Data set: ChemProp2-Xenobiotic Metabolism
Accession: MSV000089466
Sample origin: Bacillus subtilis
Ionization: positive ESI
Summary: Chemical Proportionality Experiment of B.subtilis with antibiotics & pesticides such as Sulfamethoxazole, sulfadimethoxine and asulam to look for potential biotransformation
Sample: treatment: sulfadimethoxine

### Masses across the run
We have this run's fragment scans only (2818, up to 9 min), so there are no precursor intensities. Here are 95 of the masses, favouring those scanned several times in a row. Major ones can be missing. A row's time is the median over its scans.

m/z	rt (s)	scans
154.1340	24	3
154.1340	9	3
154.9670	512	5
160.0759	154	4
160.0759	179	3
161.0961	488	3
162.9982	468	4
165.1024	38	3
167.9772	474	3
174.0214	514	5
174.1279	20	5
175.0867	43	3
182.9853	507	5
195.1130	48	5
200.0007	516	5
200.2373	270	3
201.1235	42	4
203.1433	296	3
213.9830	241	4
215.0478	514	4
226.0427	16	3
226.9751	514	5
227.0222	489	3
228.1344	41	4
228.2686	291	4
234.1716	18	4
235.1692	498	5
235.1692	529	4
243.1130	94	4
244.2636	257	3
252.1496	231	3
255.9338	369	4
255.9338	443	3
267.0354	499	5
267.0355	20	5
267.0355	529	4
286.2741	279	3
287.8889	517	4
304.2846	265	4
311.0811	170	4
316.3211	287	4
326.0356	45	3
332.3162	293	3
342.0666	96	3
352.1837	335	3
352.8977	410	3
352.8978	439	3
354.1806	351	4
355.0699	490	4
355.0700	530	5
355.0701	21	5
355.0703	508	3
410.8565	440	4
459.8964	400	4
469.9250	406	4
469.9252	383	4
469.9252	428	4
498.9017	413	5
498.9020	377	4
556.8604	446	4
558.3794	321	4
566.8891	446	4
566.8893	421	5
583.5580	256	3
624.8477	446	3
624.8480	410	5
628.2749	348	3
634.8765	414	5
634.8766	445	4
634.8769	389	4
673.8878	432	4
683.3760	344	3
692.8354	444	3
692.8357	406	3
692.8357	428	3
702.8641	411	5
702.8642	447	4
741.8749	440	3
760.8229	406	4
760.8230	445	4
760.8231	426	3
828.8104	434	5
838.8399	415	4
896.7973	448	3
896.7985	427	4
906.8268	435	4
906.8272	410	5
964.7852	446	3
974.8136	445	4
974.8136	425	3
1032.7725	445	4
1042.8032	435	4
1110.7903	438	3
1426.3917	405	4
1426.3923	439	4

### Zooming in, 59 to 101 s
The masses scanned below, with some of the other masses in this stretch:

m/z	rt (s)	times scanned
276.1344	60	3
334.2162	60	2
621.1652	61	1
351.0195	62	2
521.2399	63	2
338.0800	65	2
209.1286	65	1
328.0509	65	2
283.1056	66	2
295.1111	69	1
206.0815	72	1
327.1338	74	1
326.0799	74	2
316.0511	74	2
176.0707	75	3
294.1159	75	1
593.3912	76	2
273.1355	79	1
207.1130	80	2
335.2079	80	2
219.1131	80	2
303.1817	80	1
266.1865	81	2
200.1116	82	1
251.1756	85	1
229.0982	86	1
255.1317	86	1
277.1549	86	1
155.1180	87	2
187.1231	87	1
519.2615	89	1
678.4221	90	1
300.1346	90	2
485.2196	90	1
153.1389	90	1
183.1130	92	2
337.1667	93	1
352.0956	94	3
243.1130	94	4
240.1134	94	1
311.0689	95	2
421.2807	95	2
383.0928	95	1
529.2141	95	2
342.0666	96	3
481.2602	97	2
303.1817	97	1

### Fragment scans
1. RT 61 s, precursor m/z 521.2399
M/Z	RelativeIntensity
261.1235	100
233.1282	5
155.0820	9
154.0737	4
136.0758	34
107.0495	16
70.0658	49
The ion is C28H33N4O6+. Confidence 1.00. Likely class: Carboxylic acids and derivatives.
Fragment ions: 70.0658: C4H8N+; 107.0495: C7H7O+; 136.0758: C8H10NO+; 155.0820: C7H11N2O2+; 233.1282: C13H17N2O2+; 261.1235: C14H17N2O3+

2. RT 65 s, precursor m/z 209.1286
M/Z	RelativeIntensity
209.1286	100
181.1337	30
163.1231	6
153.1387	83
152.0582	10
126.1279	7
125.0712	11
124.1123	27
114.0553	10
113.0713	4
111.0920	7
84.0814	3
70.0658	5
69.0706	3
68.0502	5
The ion is C11H17N2O2+. Confidence 0.94.
Fragment ions: 68.0502: C4H6N+; 69.0706: C5H9+; 70.0658: C4H8N+; 111.0920: C6H11N2+; 113.0713: C5H9N2O+; 114.0553: C5H8NO2+; 124.1123: C8H14N+; 125.0712: C6H9N2O+; 126.1279: C8H16N+; 152.0582: C7H8N2O2+•; 153.1387: C9H17N2+; 163.1231: C10H15N2+; 181.1337: C10H17N2O+; 209.1286: C11H17N2O2+ (precursor)

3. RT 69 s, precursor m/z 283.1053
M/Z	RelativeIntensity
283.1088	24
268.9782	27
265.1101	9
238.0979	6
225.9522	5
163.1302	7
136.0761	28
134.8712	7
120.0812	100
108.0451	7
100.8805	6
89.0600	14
Likely cyclo(tyrosyl-prolyl), O=C1NC(Cc2ccc(O)cc2)C(=O)N2CCCC12 or a close isomer (C14H16N2O3, [M+Na]+). Confidence 0.75. Likely class: Carboxylic acids and derivatives. This ion alone may not settle the call.
Fragment ions: 108.0451: C6H6NO+; 120.0812: C8H10N+; 136.0761: C8H10NO+; 283.1088: C14H16N2NaO3+ (precursor)

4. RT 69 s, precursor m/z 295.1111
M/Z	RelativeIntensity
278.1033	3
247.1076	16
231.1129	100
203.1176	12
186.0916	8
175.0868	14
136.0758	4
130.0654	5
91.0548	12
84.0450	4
C14H19N2O3S+; most likely C14H18N2O3S as [M+H]+. No structure assigned. Confidence 0.95. Likely class: Carboxylic acids and derivatives.
Fragment ions: 84.0450: C4H6NO+; 91.0548: C7H7+; 130.0654: C9H8N+; 136.0758: C8H10NO+; 175.0868: C10H11N2O+; 186.0916: C12H12NO+; 203.1176: C12H15N2O+; 231.1129: C13H15N2O2+; 247.1076: C13H15N2O3+

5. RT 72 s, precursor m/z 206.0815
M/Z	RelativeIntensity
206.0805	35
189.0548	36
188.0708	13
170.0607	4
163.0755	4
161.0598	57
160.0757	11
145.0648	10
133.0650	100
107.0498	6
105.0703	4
The ion is C11H12NO3+. Confidence 1.00.
Fragment ions: 105.0703: C8H9+; 107.0498: C7H7O+; 133.0650: C9H9O+; 145.0648: C10H9O+; 160.0757: C10H10NO+; 161.0598: C10H9O2+; 188.0708: C11H10NO2+; 189.0548: C11H9O3+; 206.0805: C11H12NO3+ (precursor)

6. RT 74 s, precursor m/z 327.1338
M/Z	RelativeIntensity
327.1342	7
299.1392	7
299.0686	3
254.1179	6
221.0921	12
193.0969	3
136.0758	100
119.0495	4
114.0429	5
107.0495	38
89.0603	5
The ion is C18H19N2O4+. Confidence 1.00. Likely class: Carboxylic acids and derivatives.
Fragment ions: 107.0495: C7H7O+; 119.0495: C8H7O+; 136.0758: C8H10NO+; 221.0921: C11H13N2O3+; 254.1179: C16H16NO2+; 299.1392: C17H19N2O3+; 327.1342: C18H19N2O4+ (precursor)

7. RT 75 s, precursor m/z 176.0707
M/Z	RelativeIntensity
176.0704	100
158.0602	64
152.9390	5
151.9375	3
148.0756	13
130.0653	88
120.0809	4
C10H10NO2+; most likely C10H9NO2 as [M+H]+. No structure assigned. Confidence 0.94.
Fragment ions: 120.0809: C8H10N+; 130.0653: C9H8N+; 148.0756: C9H10NO+; 158.0602: C10H8NO+; 176.0704: C10H10NO2+ (precursor)

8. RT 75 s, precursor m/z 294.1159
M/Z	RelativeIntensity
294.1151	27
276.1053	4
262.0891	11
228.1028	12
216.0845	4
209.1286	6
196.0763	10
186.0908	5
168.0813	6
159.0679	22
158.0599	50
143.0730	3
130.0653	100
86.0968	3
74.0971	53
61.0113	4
C15H20NO3S+; most likely C15H19NO3S as [M+H]+. No structure assigned. Confidence 0.78.
Fragment ions: 61.0113: C2H5S+; 74.0971: C4H12N+; 130.0653: C9H8N+; 158.0599: C10H8NO+; 159.0679: C10H9NO+•; 168.0813: C12H10N+; 186.0908: C12H12NO+; 196.0763: C13H10NO+; 216.0845: C13H14NS+; 228.1028: C14H14NO2+; 276.1053: C15H18NO2S+; 294.1151: C15H20NO3S+ (precursor)

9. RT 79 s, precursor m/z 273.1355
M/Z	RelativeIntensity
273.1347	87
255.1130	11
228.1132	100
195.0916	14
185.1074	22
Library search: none. Ranked ion formulas (unconfirmed): C14H17N4O2+, score 0.22. Mass differences fit CH3NO to 228.1132.

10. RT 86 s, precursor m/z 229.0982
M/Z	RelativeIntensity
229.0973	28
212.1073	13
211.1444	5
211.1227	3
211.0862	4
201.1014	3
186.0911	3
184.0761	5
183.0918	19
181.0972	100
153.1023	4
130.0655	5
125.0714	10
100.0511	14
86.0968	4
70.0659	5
C13H13N2O2+; most likely C13H12N2O2 as [M+H]+. No structure assigned.

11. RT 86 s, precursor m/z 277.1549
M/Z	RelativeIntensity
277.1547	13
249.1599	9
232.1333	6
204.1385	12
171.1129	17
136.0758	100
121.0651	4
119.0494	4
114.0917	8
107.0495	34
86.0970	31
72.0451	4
Putatively Cyclo(Tyr-Leu) (C15H20N2O3, [M+H]+): CC(C)CC1NC(=O)C(Cc2ccc(O)cc2)NC1=O No standard was run, so an isomer is possible. Belongs to Carboxylic acids and derivatives.
Fragment ions: 72.0451: C3H6NO+; 86.0970: C5H12N+; 107.0495: C7H7O+; 114.0917: C6H12NO+; 119.0494: C8H7O+; 121.0651: C8H9O+; 136.0758: C8H10NO+; 171.1129: C8H15N2O2+; 204.1385: C13H18NO+; 232.1333: C14H18NO2+; 249.1599: C14H21N2O2+; 277.1547: C15H21N2O3+ (precursor)

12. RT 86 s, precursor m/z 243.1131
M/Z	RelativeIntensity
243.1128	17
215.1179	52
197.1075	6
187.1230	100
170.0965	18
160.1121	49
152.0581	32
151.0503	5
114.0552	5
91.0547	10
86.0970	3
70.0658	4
The ion is C14H15N2O2+. Confidence 1.00.
Fragment ions: 70.0658: C4H8N+; 91.0547: C7H7+; 114.0552: C5H8NO2+; 151.0503: C7H7N2O2+; 152.0581: C7H8N2O2+•; 160.1121: C11H14N+; 170.0965: C12H12N+; 187.1230: C12H15N2+; 197.1075: C13H13N2+; 215.1179: C13H15N2O+; 243.1128: C14H15N2O2+ (precursor)

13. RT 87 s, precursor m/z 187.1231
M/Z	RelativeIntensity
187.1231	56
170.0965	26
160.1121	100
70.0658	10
The ion is C12H15N2+. Confidence 1.00.
Fragment ions: 70.0658: C4H8N+; 160.1121: C11H14N+; 170.0965: C12H12N+; 187.1231: C12H15N2+ (precursor)

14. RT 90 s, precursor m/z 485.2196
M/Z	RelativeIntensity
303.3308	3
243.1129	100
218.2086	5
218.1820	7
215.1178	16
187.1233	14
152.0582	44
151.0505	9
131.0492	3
The ion is C28H29N4O4+. Confidence 0.92.
Fragment ions: 151.0505: C7H7N2O2+; 152.0582: C7H8N2O2+•; 187.1233: C12H15N2+; 215.1178: C13H15N2O+; 243.1129: C14H15N2O2+

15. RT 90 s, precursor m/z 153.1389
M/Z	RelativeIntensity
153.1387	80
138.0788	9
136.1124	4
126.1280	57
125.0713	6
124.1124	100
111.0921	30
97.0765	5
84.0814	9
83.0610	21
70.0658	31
The ion is C9H17N2+. Confidence 0.98.
Fragment ions: 70.0658: C4H8N+; 83.0610: C4H7N2+; 84.0814: C5H10N+; 97.0765: C5H9N2+; 111.0921: C6H11N2+; 124.1124: C8H14N+; 126.1280: C8H16N+; 153.1387: C9H17N2+ (precursor)

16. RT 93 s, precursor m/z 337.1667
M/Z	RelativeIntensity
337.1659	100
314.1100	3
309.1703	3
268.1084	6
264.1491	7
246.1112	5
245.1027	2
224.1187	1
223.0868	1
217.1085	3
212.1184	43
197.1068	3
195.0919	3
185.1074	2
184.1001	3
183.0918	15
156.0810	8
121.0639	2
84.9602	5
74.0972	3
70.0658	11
C19H21N4O2+; most likely C19H20N4O2 as [M+H]+. No structure assigned. Confidence 0.92. Likely class: Carboxylic acids and derivatives.
Fragment ions: 70.0658: C4H8N+; 74.0972: C4H12N+; 156.0810: C11H10N+; 183.0918: C12H11N2+; 185.1074: C12H13N2+; 195.0919: C13H11N2+; 197.1068: C13H13N2+; 212.1184: C13H14N3+; 217.1085: C11H13N4O+; 246.1112: C12H14N4O2+•; 264.1491: C17H18N3+; 268.1084: C15H14N3O2+; 337.1659: C19H21N4O2+ (precursor)
Structure candidates for C19H20N4O2 [M+H]+, most likely first: O=C1C2Cc3[nH]cnc3C(Cc3ccccc3)N2C(=O)C2CCCN12 (in silico): 11%; O=C1NC(Cc2ncn3c2CCc2ccccc2-3)C(=O)N2CCCC12 (in silico): 4%; something else: 85%

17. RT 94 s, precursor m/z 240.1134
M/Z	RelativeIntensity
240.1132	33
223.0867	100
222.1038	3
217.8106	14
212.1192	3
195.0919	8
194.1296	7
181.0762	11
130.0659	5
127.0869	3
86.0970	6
C14H14N3O+; most likely C14H13N3O as [M+H]+. No structure assigned. Confidence 0.79.
Fragment ions: 130.0659: C9H8N+; 181.0762: C12H9N2+; 195.0919: C13H11N2+; 223.0867: C14H11N2O+; 240.1132: C14H14N3O+ (precursor)
Structure candidates for C14H13N3O [M+H]+, most likely first: NC(=O)CCc1nccc2c1[nH]c1ccccc12 (in silico): 18%; something else: 82%

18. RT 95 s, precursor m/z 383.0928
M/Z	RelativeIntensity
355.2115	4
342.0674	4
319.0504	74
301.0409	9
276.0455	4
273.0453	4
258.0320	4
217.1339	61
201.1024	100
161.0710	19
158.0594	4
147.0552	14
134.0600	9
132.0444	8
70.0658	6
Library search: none. No confident formula. Low-mass fragments fit 161.0710 C9H9N2O+, 147.0552 C8H7N2O+, 134.0600 C8H8NO+, 132.0444 C8H6NO+.

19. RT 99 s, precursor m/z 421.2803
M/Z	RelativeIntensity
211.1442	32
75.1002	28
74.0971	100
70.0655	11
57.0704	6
The ion is C22H37N4O4+. Confidence 0.98. Likely class: Carboxylic acids and derivatives.
Fragment ions: 57.0704: C4H9+; 70.0655: C4H8N+; 74.0971: C4H12N+; 211.1442: C11H19N2O2+

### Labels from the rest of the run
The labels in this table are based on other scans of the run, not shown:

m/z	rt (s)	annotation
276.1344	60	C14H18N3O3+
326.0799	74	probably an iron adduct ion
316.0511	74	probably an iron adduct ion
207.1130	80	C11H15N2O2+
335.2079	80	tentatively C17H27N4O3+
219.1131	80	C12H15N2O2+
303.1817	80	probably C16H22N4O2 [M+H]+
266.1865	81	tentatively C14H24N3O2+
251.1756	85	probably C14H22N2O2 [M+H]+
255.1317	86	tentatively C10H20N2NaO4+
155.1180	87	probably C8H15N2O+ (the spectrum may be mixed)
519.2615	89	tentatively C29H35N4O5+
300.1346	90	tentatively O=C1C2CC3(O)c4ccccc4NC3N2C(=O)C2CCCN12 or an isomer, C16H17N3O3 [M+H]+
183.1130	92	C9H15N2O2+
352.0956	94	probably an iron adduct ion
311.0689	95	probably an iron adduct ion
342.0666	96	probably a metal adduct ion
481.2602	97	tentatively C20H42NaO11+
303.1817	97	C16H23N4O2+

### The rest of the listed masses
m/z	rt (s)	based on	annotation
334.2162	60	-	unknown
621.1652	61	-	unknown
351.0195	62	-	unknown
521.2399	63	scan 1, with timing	probably [2M+H]+ of the molecule that gives 283.1056 (likely cyclo(tyrosyl-prolyl) or an isomer)
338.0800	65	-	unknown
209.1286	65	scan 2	C11H17N2O2+
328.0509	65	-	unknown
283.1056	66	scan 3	likely cyclo(tyrosyl-prolyl) or an isomer, C14H16N2O3 [M+Na]+
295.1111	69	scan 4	probably C14H18N2O3S [M+H]+
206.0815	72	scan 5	C11H12NO3+
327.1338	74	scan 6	C18H19N2O4+
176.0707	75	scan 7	probably C10H9NO2 [M+H]+
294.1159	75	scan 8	probably C15H19NO3S [M+H]+
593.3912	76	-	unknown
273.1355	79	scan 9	unknown
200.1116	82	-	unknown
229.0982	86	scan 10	probably C13H12N2O2 [M+H]+
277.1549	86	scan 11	putatively Cyclo(Tyr-Leu) or an isomer, C15H20N2O3 [M+H]+
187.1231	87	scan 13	C12H15N2+
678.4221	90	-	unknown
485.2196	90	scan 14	C28H29N4O4+
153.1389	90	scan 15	C9H17N2+
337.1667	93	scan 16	probably C19H20N4O2 [M+H]+
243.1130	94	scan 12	C14H15N2O2+
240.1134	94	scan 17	probably C14H13N3O [M+H]+
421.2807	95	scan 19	C22H37N4O4+
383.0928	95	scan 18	unknown
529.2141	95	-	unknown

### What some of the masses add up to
- At 66 s, 2 masses probably come from one molecule, likely cyclo(tyrosyl-prolyl) or an isomer (C14H16N2O3): 283.1056 [M+Na]+ and 521.2399 [2M+H]+.